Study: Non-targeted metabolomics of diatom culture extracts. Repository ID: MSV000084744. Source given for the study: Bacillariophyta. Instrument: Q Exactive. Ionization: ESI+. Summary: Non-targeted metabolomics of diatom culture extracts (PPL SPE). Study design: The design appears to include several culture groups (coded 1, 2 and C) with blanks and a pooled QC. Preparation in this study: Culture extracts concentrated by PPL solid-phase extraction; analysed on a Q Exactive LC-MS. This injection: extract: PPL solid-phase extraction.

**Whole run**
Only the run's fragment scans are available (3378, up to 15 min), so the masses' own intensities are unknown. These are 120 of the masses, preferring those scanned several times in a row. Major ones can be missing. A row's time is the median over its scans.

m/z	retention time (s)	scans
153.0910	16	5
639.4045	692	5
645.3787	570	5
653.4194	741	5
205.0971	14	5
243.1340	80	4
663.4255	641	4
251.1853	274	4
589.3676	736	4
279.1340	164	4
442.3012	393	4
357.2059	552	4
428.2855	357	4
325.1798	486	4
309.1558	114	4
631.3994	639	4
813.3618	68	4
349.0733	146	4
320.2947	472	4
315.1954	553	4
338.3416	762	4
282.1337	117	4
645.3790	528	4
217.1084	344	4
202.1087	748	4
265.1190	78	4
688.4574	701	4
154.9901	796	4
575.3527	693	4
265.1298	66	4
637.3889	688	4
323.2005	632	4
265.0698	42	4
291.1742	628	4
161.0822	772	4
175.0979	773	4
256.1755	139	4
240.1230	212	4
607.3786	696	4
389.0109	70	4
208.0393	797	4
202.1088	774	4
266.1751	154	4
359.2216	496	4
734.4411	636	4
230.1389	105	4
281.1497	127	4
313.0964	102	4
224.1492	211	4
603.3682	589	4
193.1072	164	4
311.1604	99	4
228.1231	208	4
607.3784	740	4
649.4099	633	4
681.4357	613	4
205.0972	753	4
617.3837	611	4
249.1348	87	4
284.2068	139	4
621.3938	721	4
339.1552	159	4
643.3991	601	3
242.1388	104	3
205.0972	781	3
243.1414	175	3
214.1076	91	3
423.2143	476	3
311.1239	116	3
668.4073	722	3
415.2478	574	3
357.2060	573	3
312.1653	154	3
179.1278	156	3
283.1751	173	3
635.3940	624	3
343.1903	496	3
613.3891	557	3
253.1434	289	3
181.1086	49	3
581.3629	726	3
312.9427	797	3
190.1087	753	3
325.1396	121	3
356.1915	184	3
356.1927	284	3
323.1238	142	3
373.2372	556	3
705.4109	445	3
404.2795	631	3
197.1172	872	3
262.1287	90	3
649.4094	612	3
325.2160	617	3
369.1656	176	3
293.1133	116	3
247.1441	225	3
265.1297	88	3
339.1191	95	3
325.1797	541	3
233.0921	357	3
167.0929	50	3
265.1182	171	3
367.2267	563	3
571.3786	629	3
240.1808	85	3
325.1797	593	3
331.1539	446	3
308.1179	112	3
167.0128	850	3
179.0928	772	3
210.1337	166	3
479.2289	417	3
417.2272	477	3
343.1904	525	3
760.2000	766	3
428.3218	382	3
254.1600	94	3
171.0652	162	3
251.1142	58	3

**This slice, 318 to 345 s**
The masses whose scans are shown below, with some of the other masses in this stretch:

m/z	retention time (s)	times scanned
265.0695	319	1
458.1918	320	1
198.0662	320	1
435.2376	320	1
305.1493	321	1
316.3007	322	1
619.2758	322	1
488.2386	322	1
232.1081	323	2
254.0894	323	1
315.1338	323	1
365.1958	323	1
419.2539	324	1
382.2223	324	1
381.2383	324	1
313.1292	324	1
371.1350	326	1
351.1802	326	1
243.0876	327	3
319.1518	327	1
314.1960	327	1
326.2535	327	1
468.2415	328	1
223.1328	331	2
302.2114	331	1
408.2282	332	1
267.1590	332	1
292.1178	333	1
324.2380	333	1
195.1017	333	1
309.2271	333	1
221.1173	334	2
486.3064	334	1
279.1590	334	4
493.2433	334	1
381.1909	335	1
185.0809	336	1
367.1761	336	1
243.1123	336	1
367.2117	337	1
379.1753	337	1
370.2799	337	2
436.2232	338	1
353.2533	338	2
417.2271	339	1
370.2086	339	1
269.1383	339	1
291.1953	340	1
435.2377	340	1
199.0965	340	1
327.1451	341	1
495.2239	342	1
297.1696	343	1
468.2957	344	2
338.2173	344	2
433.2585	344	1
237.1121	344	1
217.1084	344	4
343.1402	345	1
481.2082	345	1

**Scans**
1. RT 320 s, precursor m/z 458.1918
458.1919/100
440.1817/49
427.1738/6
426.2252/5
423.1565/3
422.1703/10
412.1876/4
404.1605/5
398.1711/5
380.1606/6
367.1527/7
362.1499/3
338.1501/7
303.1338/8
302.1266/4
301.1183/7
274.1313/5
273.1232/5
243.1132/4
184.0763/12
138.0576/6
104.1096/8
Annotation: Ion formula probably C23H28N3O7+. Confidence 0.81.
Fragment ions:
  458.1919 precursor
  440.1817 C23H26N3O6+ (H2O lost)
  427.1738 C22H25N3O6+•
  423.1565 C23H23N2O6+ (H2O + NH3 lost)
  422.1703 C23H24N3O5+ (2 H2O lost)
  412.1876 C22H26N3O5+ (CH2O2 lost)
  404.1605 C23H22N3O4+ (3 H2O lost)
  398.1711 C21H24N3O5+ (C2H4O2 lost)
  380.1606 C21H22N3O4+ (C2H6O3 lost)
  367.1527 C20H21N3O4+•
  362.1499 C21H20N3O3+
  338.1501 C19H20N3O3+
  303.1338 C16H19N2O4+
  301.1183 C16H17N2O4+
  274.1313 C15H18N2O3+•
  273.1232 C15H17N2O3+
  243.1132 C14H15N2O2+
  184.0763 C12H10NO+

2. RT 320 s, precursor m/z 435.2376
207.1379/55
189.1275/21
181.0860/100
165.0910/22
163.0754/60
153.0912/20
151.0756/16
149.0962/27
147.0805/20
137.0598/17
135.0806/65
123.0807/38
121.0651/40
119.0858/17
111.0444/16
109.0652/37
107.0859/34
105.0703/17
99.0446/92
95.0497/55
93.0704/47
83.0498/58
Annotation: Ion formula C24H35O7+; adduct and structure open. Confidence 0.99.
Fragment ions:
  207.1379 C13H19O2+
  189.1275 C13H17O+
  181.0860 C10H13O3+
  165.0910 C10H13O2+
  163.0754 C10H11O2+
  153.0912 C9H13O2+
  151.0756 C9H11O2+
  147.0805 C10H11O+
  137.0598 C8H9O2+
  121.0651 C8H9O+
  119.0858 C9H11+
  111.0444 C6H7O2+
  109.0652 C7H9O+
  107.0859 C8H11+
  105.0703 C8H9+
  99.0446 C5H7O2+
  95.0497 C6H7O+
  93.0704 C7H9+
  83.0498 C5H7O+

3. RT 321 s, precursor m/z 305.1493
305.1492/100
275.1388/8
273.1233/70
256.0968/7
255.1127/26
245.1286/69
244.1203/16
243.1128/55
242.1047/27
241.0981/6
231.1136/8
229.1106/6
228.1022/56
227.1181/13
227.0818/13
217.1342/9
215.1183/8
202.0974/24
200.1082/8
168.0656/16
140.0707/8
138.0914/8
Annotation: C16H21N2O4+; most likely C16H20N2O4 as [M+H]+. No structure assigned. Confidence 0.83.
Fragment ions:
  305.1492 precursor
  275.1388 C15H19N2O3+ (CH2O lost)
  273.1233 C15H17N2O3+ (CH4O lost)
  256.0968 C15H14NO3+
  255.1127 C15H15N2O2+
  245.1286 C14H17N2O2+ (C2H4O2 lost)
  244.1203 C14H16N2O2+•
  243.1128 C14H15N2O2+ (C2H6O2 lost)
  242.1047 C14H14N2O2+•
  241.0981 C14H13N2O2+
  231.1136 C13H15N2O2+ (C3H6O2 lost)
  228.1022 C14H14NO2+ (C2H7NO2 lost)
  227.1181 C14H15N2O+ (C2H6O3 lost)
  227.0818 C13H11N2O2+
  217.1342 C13H17N2O+ (C3H4O3 lost)
  215.1183 C13H15N2O+ (C3H6O3 lost)
  168.0656 C8H10NO3+
  140.0707 C7H10NO2+
  138.0914 C8H12NO+

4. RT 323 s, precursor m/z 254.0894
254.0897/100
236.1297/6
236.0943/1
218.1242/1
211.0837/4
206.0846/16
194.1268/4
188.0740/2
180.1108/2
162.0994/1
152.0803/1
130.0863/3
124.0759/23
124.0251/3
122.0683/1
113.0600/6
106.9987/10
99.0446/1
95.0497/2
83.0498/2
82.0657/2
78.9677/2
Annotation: Ion formula probably C12H13N3NaO2+. Another ion of the same compound would help confirm this. Confidence 0.65.
Fragment ions:
  254.0897 precursor
  211.0837 C11H12N2NaO+ (HNCO lost)
  124.0759 C7H10NO+
  122.0683 C4H9N3Na+
  113.0600 C6H9O2+
  99.0446 C5H7O2+
  95.0497 C6H7O+
  83.0498 C5H7O+
  82.0657 C5H8N+

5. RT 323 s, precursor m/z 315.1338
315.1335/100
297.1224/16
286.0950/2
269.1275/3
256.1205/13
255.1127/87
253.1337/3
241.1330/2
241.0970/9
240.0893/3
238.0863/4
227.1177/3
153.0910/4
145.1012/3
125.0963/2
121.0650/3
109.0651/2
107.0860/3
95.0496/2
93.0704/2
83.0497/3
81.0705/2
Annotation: C17H19N2O4+; most likely C17H18N2O4 as [M+H]+. No structure assigned. Confidence 0.99.
Candidates for C17H18N2O4 [M+H]+, with the chance of each:
  DMCM, CCc1c(C(=O)OC)ncc2[nH]c3cc(OC)c(OC)cc3c12: 14%
  none of these: 86%
Fragment ions:
  315.1335 precursor
  256.1205 C15H16N2O2+•
  255.1127 C15H15N2O2+ (C2H4O2 lost)
  241.0970 C14H13N2O2+ (C3H6O2 lost)
  238.0863 C15H12NO2+ (C2H7NO2 lost)
  153.0910 C9H13O2+

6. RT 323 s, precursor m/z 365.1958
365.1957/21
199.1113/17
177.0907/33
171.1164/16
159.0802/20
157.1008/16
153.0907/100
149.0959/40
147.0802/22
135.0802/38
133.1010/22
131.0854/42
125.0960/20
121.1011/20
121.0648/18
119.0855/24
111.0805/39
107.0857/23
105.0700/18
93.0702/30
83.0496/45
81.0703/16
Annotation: Ion formula C20H29O6+; adduct and structure open. Confidence 1.00.
Fragment ions:
  365.1957 precursor
  199.1113 C14H15O+
  177.0907 C11H13O2+
  171.1164 C13H15+
  159.0802 C11H11O+
  157.1008 C12H13+
  153.0907 C9H13O2+
  147.0802 C10H11O+
  131.0854 C10H11+
  125.0960 C8H13O+
  121.0648 C8H9O+
  119.0855 C9H11+
  111.0805 C7H11O+
  107.0857 C8H11+
  105.0700 C8H9+
  93.0702 C7H9+
  83.0496 C5H7O+
  81.0703 C6H9+

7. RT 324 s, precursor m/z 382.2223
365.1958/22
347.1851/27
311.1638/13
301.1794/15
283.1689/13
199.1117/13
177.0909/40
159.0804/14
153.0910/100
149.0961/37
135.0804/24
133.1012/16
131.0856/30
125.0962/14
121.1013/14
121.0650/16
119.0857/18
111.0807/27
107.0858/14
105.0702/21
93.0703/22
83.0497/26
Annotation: C20H32NO6+; most likely C20H28O6 as [M+NH4]+. No structure assigned. Confidence 1.00.
Fragment ions:
  365.1958 C20H29O6+ (NH3 lost)
  347.1851 C20H27O5+ (H2O + NH3 lost)
  311.1638 C20H23O3+
  301.1794 C19H25O3+
  283.1689 C19H23O2+
  199.1117 C14H15O+
  177.0909 C11H13O2+
  159.0804 C11H11O+
  153.0910 C9H13O2+
  131.0856 C10H11+
  125.0962 C8H13O+
  121.0650 C8H9O+
  119.0857 C9H11+
  111.0807 C7H11O+
  107.0858 C8H11+
  105.0702 C8H9+
  93.0703 C7H9+
  83.0497 C5H7O+

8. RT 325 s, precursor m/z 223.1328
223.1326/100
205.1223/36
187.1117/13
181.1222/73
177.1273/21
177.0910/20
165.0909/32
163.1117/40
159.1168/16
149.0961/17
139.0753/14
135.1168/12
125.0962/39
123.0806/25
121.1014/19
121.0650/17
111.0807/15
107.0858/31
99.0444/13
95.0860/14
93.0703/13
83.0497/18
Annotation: Ion formula C13H19O3+; adduct and structure open. Confidence 1.00.
Fragment ions:
  223.1326 precursor
  205.1223 C13H17O2+ (H2O lost)
  187.1117 C13H15O+ (2 H2O lost)
  181.1222 C11H17O2+ (C2H2O lost)
  177.1273 C12H17O+ (CH2O2 lost)
  177.0910 C11H13O2+ (C2H6O lost)
  165.0909 C10H13O2+ (C3H6O lost)
  163.1117 C11H15O+ (C2H4O2 lost)
  159.1168 C12H15+ (CH2O2 + H2O lost)
  139.0753 C8H11O2+ (C5H8O lost)
  135.1168 C10H15+ (C3H4O3 lost)
  125.0962 C8H13O+ (C5H6O2 lost)
  121.0650 C8H9O+
  111.0807 C7H11O+
  107.0858 C8H11+
  99.0444 C5H7O2+
  95.0860 C7H11+
  93.0703 C7H9+
  83.0497 C5H7O+

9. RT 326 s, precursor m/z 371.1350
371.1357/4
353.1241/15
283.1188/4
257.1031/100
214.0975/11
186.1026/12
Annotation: C18H19N4O5+; most likely C18H18N4O5 as [M+H]+. No structure assigned. Confidence 0.92. Class: Pteridines and derivatives.
Fragment ions:
  371.1357 precursor
  353.1241 C18H17N4O4+ (H2O lost)
  283.1188 C15H15N4O2+ (C3H4O3 lost)
  257.1031 C13H13N4O2+
  214.0975 C12H12N3O+
  186.1026 C11H12N3+

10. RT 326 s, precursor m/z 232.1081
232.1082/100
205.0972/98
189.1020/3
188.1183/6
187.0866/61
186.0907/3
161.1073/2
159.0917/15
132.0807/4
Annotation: C12H14N3O2+; most likely C12H13N3O2 as [M+H]+. No structure assigned. Confidence 0.99.
Candidates for C12H13N3O2 [M+H]+, with the chance of each:
  4,6,7-trimethyl-3-oxoquinoxaline-2-carboxamide, Cc1cc2nc(C(N)=O)c(=O)n(C)c2cc1C: 43%
  none of these: 57%
Fragment ions:
  232.1082 precursor
  205.0972 C11H13N2O2+ (HCN lost)
  188.1183 C11H14N3+ (CO2 lost)
  187.0866 C11H11N2O+ (CH3NO lost)
  159.0917 C10H11N2+ (C2H3NO2 lost)

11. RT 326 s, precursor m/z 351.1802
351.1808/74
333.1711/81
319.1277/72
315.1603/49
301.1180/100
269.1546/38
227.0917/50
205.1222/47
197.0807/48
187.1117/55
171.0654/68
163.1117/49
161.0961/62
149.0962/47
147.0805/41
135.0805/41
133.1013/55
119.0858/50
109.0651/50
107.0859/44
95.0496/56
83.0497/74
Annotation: Ion formula probably C19H27O6+. Confidence 0.89.
Candidates for C19H26O6 [M+H]+, with the chance of each:
  eurycomalide A, CC1CC(O)C(O)C2(C)C1=CC(=O)C1(C)C3C(=O)OC(C3C)C(O)C21: 15%
  none of these: 85%
Fragment ions:
  351.1808 precursor
  315.1603 C19H23O4+ (2 H2O lost)
  269.1546 C18H21O2+
  227.0917 C11H15O5+
  205.1222 C13H17O2+
  197.0807 C10H13O4+
  187.1117 C13H15O+
  171.0654 C8H11O4+
  163.1117 C11H15O+
  161.0961 C11H13O+
  147.0805 C10H11O+
  119.0858 C9H11+
  109.0651 C7H9O+
  107.0859 C8H11+
  95.0496 C6H7O+
  83.0497 C5H7O+

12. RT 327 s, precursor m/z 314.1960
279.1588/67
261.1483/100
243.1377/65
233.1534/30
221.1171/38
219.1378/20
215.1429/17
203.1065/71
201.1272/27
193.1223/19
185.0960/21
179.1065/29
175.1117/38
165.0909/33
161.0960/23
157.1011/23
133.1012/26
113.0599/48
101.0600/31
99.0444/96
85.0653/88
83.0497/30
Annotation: C16H28NO5+; most likely C16H24O5 as [M+NH4]+. No structure assigned. Confidence 0.99.
Fragment ions:
  279.1588 C16H23O4+ (H2O + NH3 lost)
  261.1483 C16H21O3+ (2 H2O + NH3 lost)
  243.1377 C16H19O2+
  233.1534 C15H21O2+
  221.1171 C13H17O3+
  219.1378 C14H19O2+
  215.1429 C15H19O+
  203.1065 C13H15O2+
  201.1272 C14H17O+
  193.1223 C12H17O2+
  185.0960 C13H13O+
  179.1065 C11H15O2+
  165.0909 C10H13O2+
  161.0960 C11H13O+
  157.1011 C12H13+
  113.0599 C6H9O2+
  101.0600 C5H9O2+
  99.0444 C5H7O2+
  85.0653 C5H9O+
  83.0497 C5H7O+

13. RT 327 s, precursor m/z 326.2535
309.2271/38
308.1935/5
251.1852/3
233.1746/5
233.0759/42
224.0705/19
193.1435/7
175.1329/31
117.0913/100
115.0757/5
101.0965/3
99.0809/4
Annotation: C15H36NO6+; most likely C15H32O6 as [M+NH4]+. No structure assigned. Confidence 0.99.
Candidates for C15H32O6 [M+NH4]+, with the chance of each:
  OCCCOCCCOCCCOCCCOCCCO: 17%
  PPG (5), CC(O)COC(C)COC(C)COC(C)COC(C)CO: 7%
  none of these: 76%
Fragment ions:
  309.2271 C15H33O6+ (NH3 lost)
  233.1746 C12H25O4+
  193.1435 C9H21O4+
  175.1329 C9H19O3+
  117.0913 C6H13O2+
  115.0757 C6H11O2+
  99.0809 C6H11O+

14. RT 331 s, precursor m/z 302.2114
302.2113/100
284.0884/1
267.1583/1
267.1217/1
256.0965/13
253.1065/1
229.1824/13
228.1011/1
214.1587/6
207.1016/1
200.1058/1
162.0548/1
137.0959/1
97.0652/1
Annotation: Ion formula probably C19H28NO2+. Confidence 0.61.
Fragment ions:
  302.2113 precursor
  229.1824 C16H23N+•
  214.1587 C15H20N+ (C4H8O2 lost)
  162.0548 C9H8NO2+
  137.0959 C9H13O+
  97.0652 C6H9O+

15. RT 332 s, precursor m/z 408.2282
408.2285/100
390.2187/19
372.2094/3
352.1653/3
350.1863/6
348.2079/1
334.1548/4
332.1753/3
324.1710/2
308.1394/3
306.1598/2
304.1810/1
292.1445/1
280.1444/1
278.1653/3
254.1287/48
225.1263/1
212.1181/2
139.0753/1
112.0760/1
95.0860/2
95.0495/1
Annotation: C24H30N3O3+; most likely C24H29N3O3 as [M+H]+. No structure assigned. Confidence 0.90.
Fragment ions:
  408.2285 precursor
  390.2187 C24H28N3O2+ (H2O lost)
  352.1653 C20H22N3O3+ (C4H8 lost)
  350.1863 C21H24N3O2+ (C3H6O lost)
  334.1548 C20H20N3O2+ (C4H10O lost)
  332.1753 C21H22N3O+ (C3H8O2 lost)
  308.1394 C18H18N3O2+
  278.1653 C18H20N3+
  254.1287 C15H16N3O+
  212.1181 C13H14N3+

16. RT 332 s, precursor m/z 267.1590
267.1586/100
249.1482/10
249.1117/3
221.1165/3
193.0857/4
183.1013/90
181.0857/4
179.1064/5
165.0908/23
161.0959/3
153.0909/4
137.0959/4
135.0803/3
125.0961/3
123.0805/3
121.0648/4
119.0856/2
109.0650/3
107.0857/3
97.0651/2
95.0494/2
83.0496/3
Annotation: Ion formula C15H23O4+; adduct and structure open. Confidence 1.00.
Fragment ions:
  267.1586 precursor
  249.1482 C15H21O3+ (H2O lost)
  193.0857 C11H13O3+ (C4H10O lost)
  183.1013 C10H15O3+ (C5H8O lost)
  181.0857 C10H13O3+ (C5H10O lost)
  179.1064 C11H15O2+ (C4H8O2 lost)
  165.0908 C10H13O2+
  153.0909 C9H13O2+
  137.0959 C9H13O+
  121.0648 C8H9O+

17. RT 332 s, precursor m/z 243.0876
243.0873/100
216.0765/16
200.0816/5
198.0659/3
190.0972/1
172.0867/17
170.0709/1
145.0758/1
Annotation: [M+H]+ of lumichrome (C12H10N4O2); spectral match. Cc1cc2nc3nc(O)nc(O)c3nc2cc1C.
Fragment ions:
  243.0873 precursor
  216.0765 C11H10N3O2+ (HCN lost)
  200.0816 C11H10N3O+ (HNCO lost)
  198.0659 C11H8N3O+ (CH3NO lost)
  172.0867 C10H10N3+ (C2HNO2 lost)

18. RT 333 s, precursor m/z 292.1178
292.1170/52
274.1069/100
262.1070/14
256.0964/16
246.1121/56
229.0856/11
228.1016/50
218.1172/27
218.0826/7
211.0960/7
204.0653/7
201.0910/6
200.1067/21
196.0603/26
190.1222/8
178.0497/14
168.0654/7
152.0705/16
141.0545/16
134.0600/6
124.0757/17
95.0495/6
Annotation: C15H18NO5+; most likely C15H17NO5 as [M+H]+. No structure assigned. Confidence 0.85.
Fragment ions:
  292.1170 precursor
  274.1069 C15H16NO4+ (H2O lost)
  262.1070 C14H16NO4+ (CH2O lost)
  256.0964 C15H14NO3+ (2 H2O lost)
  246.1121 C14H16NO3+ (CH2O2 lost)
  229.0856 C14H13O3+ (CH5NO2 lost)
  228.1016 C14H14NO2+ (CH2O2 + H2O lost)
  218.1172 C13H16NO2+ (C2H2O3 lost)
  211.0960 C11H15O4+ (C4H3NO lost)
  204.0653 C11H10NO3+ (C4H8O2 lost)
  201.0910 C13H13O2+ (C2H5NO3 lost)
  200.1067 C13H14NO+ (C2H4O4 lost)
  196.0603 C9H10NO4+ (C6H8O lost)
  190.1222 C12H16NO+
  178.0497 C9H8NO3+
  168.0654 C8H10NO3+
  152.0705 C8H10NO2+
  141.0545 C7H9O3+
  134.0600 C8H8NO+
  124.0757 C7H10NO+
  95.0495 C6H7O+

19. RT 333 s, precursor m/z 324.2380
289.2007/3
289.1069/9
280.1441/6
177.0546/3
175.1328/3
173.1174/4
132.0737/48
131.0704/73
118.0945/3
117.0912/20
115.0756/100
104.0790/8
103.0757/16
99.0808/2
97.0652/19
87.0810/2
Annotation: C15H34NO6+; most likely C15H30O6 as [M+NH4]+. No structure assigned. Confidence 0.94.
Fragment ions:
  173.1174 C9H17O3+
  131.0704 C6H11O3+
  117.0912 C6H13O2+
  115.0756 C6H11O2+
  103.0757 C5H11O2+
  97.0652 C6H9O+

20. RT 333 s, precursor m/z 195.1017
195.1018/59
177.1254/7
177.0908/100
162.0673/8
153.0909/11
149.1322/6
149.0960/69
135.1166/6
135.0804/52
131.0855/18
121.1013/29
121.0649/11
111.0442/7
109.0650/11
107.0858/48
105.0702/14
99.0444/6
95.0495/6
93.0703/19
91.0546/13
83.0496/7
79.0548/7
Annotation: Ion formula C11H15O3+; adduct and structure open. Confidence 1.00.
Fragment ions:
  195.1018 precursor
  177.0908 C11H13O2+ (H2O lost)
  153.0909 C9H13O2+ (C2H2O lost)
  131.0855 C10H11+ (CH2O2 + H2O lost)
  121.0649 C8H9O+ (C3H6O2 lost)
  111.0442 C6H7O2+ (C5H8O lost)
  109.0650 C7H9O+ (C4H6O2 lost)
  107.0858 C8H11+ (C3H4O3 lost)
  105.0702 C8H9+ (C3H6O3 lost)
  99.0444 C5H7O2+ (C6H8O lost)
  95.0495 C6H7O+
  93.0703 C7H9+
  91.0546 C7H7+
  83.0496 C5H7O+
  79.0548 C6H7+

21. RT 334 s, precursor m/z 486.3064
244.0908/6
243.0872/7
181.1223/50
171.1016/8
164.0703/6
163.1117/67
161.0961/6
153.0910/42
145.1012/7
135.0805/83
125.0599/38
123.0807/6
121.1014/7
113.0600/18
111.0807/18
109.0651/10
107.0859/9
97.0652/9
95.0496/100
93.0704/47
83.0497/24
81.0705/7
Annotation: Ion formula C25H44NO8+; adduct and structure open. Confidence 0.98.
Fragment ions:
  243.0872 C11H15O6+
  181.1223 C11H17O2+
  171.1016 C9H15O3+
  164.0703 C9H10NO2+
  163.1117 C11H15O+
  161.0961 C11H13O+
  153.0910 C9H13O2+
  125.0599 C7H9O2+
  113.0600 C6H9O2+
  111.0807 C7H11O+
  109.0651 C7H9O+
  107.0859 C8H11+
  97.0652 C6H9O+
  95.0496 C6H7O+
  93.0704 C7H9+
  83.0497 C5H7O+
  81.0705 C6H9+

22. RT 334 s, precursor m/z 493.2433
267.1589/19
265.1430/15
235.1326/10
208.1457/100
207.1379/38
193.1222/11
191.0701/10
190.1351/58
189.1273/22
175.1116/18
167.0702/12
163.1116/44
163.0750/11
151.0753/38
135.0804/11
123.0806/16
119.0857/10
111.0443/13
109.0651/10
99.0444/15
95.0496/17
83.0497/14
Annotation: Ion formula C26H37O9+; adduct and structure open. Confidence 0.92.
Fragment ions:
  267.1589 C15H23O4+
  265.1430 C15H21O4+
  235.1326 C14H19O3+
  208.1457 C13H20O2+•
  207.1379 C13H19O2+
  193.1222 C12H17O2+
  191.0701 C11H11O3+
  190.1351 C13H18O+•
  189.1273 C13H17O+
  175.1116 C12H15O+
  167.0702 C9H11O3+
  163.1116 C11H15O+
  163.0750 C10H11O2+
  151.0753 C9H11O2+
  119.0857 C9H11+
  111.0443 C6H7O2+
  109.0651 C7H9O+
  99.0444 C5H7O2+
  95.0496 C6H7O+
  83.0497 C5H7O+

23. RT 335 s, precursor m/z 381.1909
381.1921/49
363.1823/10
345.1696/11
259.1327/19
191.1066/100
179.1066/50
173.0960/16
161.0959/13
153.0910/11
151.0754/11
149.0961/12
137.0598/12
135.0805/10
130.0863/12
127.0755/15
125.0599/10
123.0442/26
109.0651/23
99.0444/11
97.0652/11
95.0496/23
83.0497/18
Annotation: C20H29O7+; most likely C20H28O7 as [M+H]+. No structure assigned. Confidence 0.79.
Fragment ions:
  381.1921 precursor
  345.1696 C20H25O5+ (2 H2O lost)
  259.1327 C16H19O3+
  191.1066 C12H15O2+
  179.1066 C11H15O2+
  173.0960 C12H13O+
  161.0959 C11H13O+
  153.0910 C9H13O2+
  151.0754 C9H11O2+
  137.0598 C8H9O2+
  127.0755 C7H11O2+
  125.0599 C7H9O2+
  123.0442 C7H7O2+
  109.0651 C7H9O+
  99.0444 C5H7O2+
  97.0652 C6H9O+
  95.0496 C6H7O+
  83.0497 C5H7O+

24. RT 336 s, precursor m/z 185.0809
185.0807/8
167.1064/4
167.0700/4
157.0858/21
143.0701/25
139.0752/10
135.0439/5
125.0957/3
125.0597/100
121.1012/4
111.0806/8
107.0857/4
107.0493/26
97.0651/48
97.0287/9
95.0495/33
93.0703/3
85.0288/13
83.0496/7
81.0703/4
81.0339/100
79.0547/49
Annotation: Ion formula C9H13O4+; adduct and structure open. Confidence 1.00.
Fragment ions:
  185.0807 precursor
  167.0700 C9H11O3+ (H2O lost)
  157.0858 C8H13O3+ (CO lost)
  143.0701 C7H11O3+ (C2H2O lost)
  139.0752 C8H11O2+ (CH2O2 lost)
  135.0439 C8H7O2+
  125.0597 C7H9O2+ (C2H4O2 lost)
  111.0806 C7H11O+ (C2H2O3 lost)
  107.0857 C8H11+ (CH2O4 lost)
  107.0493 C7H7O+ (C2H6O3 lost)
  97.0651 C6H9O+ (C3H4O3 lost)
  97.0287 C5H5O2+ (C4H8O2 lost)
  95.0495 C6H7O+ (C3H6O3 lost)
  85.0288 C4H5O2+
  83.0496 C5H7O+
  81.0339 C5H5O+
  79.0547 C6H7+

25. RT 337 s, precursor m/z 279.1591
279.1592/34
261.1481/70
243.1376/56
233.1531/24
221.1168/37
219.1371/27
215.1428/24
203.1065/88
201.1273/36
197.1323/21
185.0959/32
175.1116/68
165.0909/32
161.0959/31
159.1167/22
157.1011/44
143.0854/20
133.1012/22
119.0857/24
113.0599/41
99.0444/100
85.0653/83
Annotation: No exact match. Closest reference: Dihydroartemisinin, CC1CCC2C(C)C(O)OC3OC4(C)CCC1C32OO4 ([M+H-H2O]+ 267.1591), shifted by +12.0000 (+C). Ion formula C16H23O4+. The formula is firmer than the structure.
Fragment ions:
  279.1592 precursor
  261.1481 C16H21O3+ (H2O lost)
  243.1376 C16H19O2+ (2 H2O lost)
  233.1531 C15H21O2+ (CH2O2 lost)
  215.1428 C15H19O+ (CH2O2 + H2O lost)
  203.1065 C13H15O2+ (C3H8O2 lost)
  201.1273 C14H17O+ (C2H6O3 lost)
  197.1323 C15H17+
  185.0959 C13H13O+
  175.1116 C12H15O+
  161.0959 C11H13O+
  159.1167 C12H15+
  157.1011 C12H13+
  143.0854 C11H11+
  119.0857 C9H11+
  85.0653 C5H9O+

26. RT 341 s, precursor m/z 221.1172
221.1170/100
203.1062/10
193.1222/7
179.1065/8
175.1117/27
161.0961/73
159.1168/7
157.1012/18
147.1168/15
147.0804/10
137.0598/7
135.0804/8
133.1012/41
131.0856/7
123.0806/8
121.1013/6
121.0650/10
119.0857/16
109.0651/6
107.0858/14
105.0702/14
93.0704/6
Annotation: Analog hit: Eremofortin B | CC(C)=C1CC2(C)C(=CC1=O)C1OC1C(O)C2C | [M+H]+ | delta -28.0313 | -C2H4. Likely C13H16O3, observed as [M+H]+. Treat the relationship as a lead only.
Fragment ions:
  221.1170 precursor
  203.1062 C13H15O2+ (H2O lost)
  193.1222 C12H17O2+ (CO lost)
  179.1065 C11H15O2+ (C2H2O lost)
  175.1117 C12H15O+ (CH2O2 lost)
  161.0961 C11H13O+ (C2H4O2 lost)
  159.1168 C12H15+ (CH2O3 lost)
  157.1012 C12H13+ (CH2O2 + H2O lost)
  147.1168 C11H15+ (C2H2O3 lost)
  147.0804 C10H11O+ (C3H6O2 lost)
  137.0598 C8H9O2+ (C5H8O lost)
  131.0856 C10H11+ (C3H6O3 lost)
  121.0650 C8H9O+
  119.0857 C9H11+
  109.0651 C7H9O+
  107.0858 C8H11+
  105.0702 C8H9+
  93.0704 C7H9+

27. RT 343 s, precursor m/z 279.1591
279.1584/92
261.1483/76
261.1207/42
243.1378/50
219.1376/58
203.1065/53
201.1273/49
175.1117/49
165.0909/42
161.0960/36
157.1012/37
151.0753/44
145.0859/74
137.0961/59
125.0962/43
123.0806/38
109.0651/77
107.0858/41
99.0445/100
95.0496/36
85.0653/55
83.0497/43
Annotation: Ion formula C16H23O4+; adduct and structure open. Confidence 1.00.
Fragment ions:
  279.1584 precursor
  261.1483 C16H21O3+ (H2O lost)
  243.1378 C16H19O2+ (2 H2O lost)
  219.1376 C14H19O2+ (C2H4O2 lost)
  203.1065 C13H15O2+ (C3H8O2 lost)
  201.1273 C14H17O+ (C2H6O3 lost)
  175.1117 C12H15O+
  165.0909 C10H13O2+
  161.0960 C11H13O+
  157.1012 C12H13+
  151.0753 C9H11O2+
  137.0961 C9H13O+
  125.0962 C8H13O+
  109.0651 C7H9O+
  107.0858 C8H11+
  99.0445 C5H7O2+
  95.0496 C6H7O+
  85.0653 C5H9O+
  83.0497 C5H7O+

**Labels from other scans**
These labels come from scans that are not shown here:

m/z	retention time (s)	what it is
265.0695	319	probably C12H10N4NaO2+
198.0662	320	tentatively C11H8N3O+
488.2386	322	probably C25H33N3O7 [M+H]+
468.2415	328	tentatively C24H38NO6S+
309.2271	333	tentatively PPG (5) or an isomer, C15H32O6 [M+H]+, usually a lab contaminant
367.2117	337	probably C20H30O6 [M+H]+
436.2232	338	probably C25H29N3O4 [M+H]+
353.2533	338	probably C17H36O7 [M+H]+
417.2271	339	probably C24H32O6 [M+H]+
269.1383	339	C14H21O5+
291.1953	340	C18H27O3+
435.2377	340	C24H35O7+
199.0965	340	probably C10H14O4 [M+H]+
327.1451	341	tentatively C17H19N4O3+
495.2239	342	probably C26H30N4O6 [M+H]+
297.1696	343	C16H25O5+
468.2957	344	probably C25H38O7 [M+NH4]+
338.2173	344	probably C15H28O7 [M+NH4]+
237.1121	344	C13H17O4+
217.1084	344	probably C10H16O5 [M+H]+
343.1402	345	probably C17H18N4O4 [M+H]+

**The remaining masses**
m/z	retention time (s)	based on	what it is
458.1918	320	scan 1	tentatively C23H28N3O7+
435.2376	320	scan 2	C24H35O7+
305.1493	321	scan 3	probably C16H20N2O4 [M+H]+
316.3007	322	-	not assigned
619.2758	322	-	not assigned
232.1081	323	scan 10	probably C12H13N3O2 [M+H]+
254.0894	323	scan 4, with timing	probably [M+Na]+ of the molecule that gives 232.1081 (C12H13N3O2)
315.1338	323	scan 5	probably C17H18N2O4 [M+H]+
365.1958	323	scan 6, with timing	probably [M+H]+ of the molecule that gives 382.2223 (C20H28O6)
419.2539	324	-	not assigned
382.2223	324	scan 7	probably C20H28O6 [M+NH4]+
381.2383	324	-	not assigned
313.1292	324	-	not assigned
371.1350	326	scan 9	probably C18H18N4O5 [M+H]+
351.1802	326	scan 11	tentatively C19H27O6+
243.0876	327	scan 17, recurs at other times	putatively lumichrome, C12H10N4O2 [M+H]+ (perhaps background, or a peak's tail)
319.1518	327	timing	probably [M+Na]+ of the molecule that gives 314.1960 (C16H24O5)
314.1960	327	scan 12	probably C16H24O5 [M+NH4]+
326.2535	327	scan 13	probably C15H32O6 [M+NH4]+
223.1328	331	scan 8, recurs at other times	C13H19O3+ (perhaps background, or a peak's tail)
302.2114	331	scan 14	tentatively C19H28NO2+
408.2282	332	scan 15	probably C24H29N3O3 [M+H]+
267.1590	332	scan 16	C15H23O4+
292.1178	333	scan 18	probably C15H17NO5 [M+H]+
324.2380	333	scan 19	probably C15H30O6 [M+NH4]+
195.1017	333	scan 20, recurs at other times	C11H15O3+ (perhaps background, or a peak's tail)
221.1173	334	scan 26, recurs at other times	probably C13H16O3 [M+H]+ (perhaps background, or a peak's tail)
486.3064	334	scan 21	C25H44NO8+
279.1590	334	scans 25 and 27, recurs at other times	C16H23O4+ (perhaps background, or a peak's tail)
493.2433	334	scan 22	C26H37O9+
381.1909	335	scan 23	probably C20H28O7 [M+H]+
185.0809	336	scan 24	C9H13O4+
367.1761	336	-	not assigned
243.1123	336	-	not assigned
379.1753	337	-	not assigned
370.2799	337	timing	probably [M+NH4]+ of the molecule that gives 353.2533 (C17H36O7)
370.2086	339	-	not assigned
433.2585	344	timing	probably [M+H-H2O]+ of the molecule that gives 468.2957 (C25H38O7)
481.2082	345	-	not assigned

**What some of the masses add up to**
- At 323 s, 2 masses probably come from one molecule, C12H13N3O2: 232.1081 [M+H]+ and 254.0894 [M+Na]+.
- At 324 s, 2 masses probably come from one molecule, C20H28O6: 382.2223 [M+NH4]+ and 365.1958 [M+H]+.
- At 327 s, 2 masses probably come from one molecule, C16H24O5: 314.1960 [M+NH4]+ and 319.1518 [M+Na]+.
- At 338 s, 2 masses probably come from one molecule, C17H36O7: 353.2533 [M+H]+ and 370.2799 [M+NH4]+.
- At 344 s, 2 masses probably come from one molecule, C25H38O7: 468.2957 [M+NH4]+ and 433.2585 [M+H-H2O]+.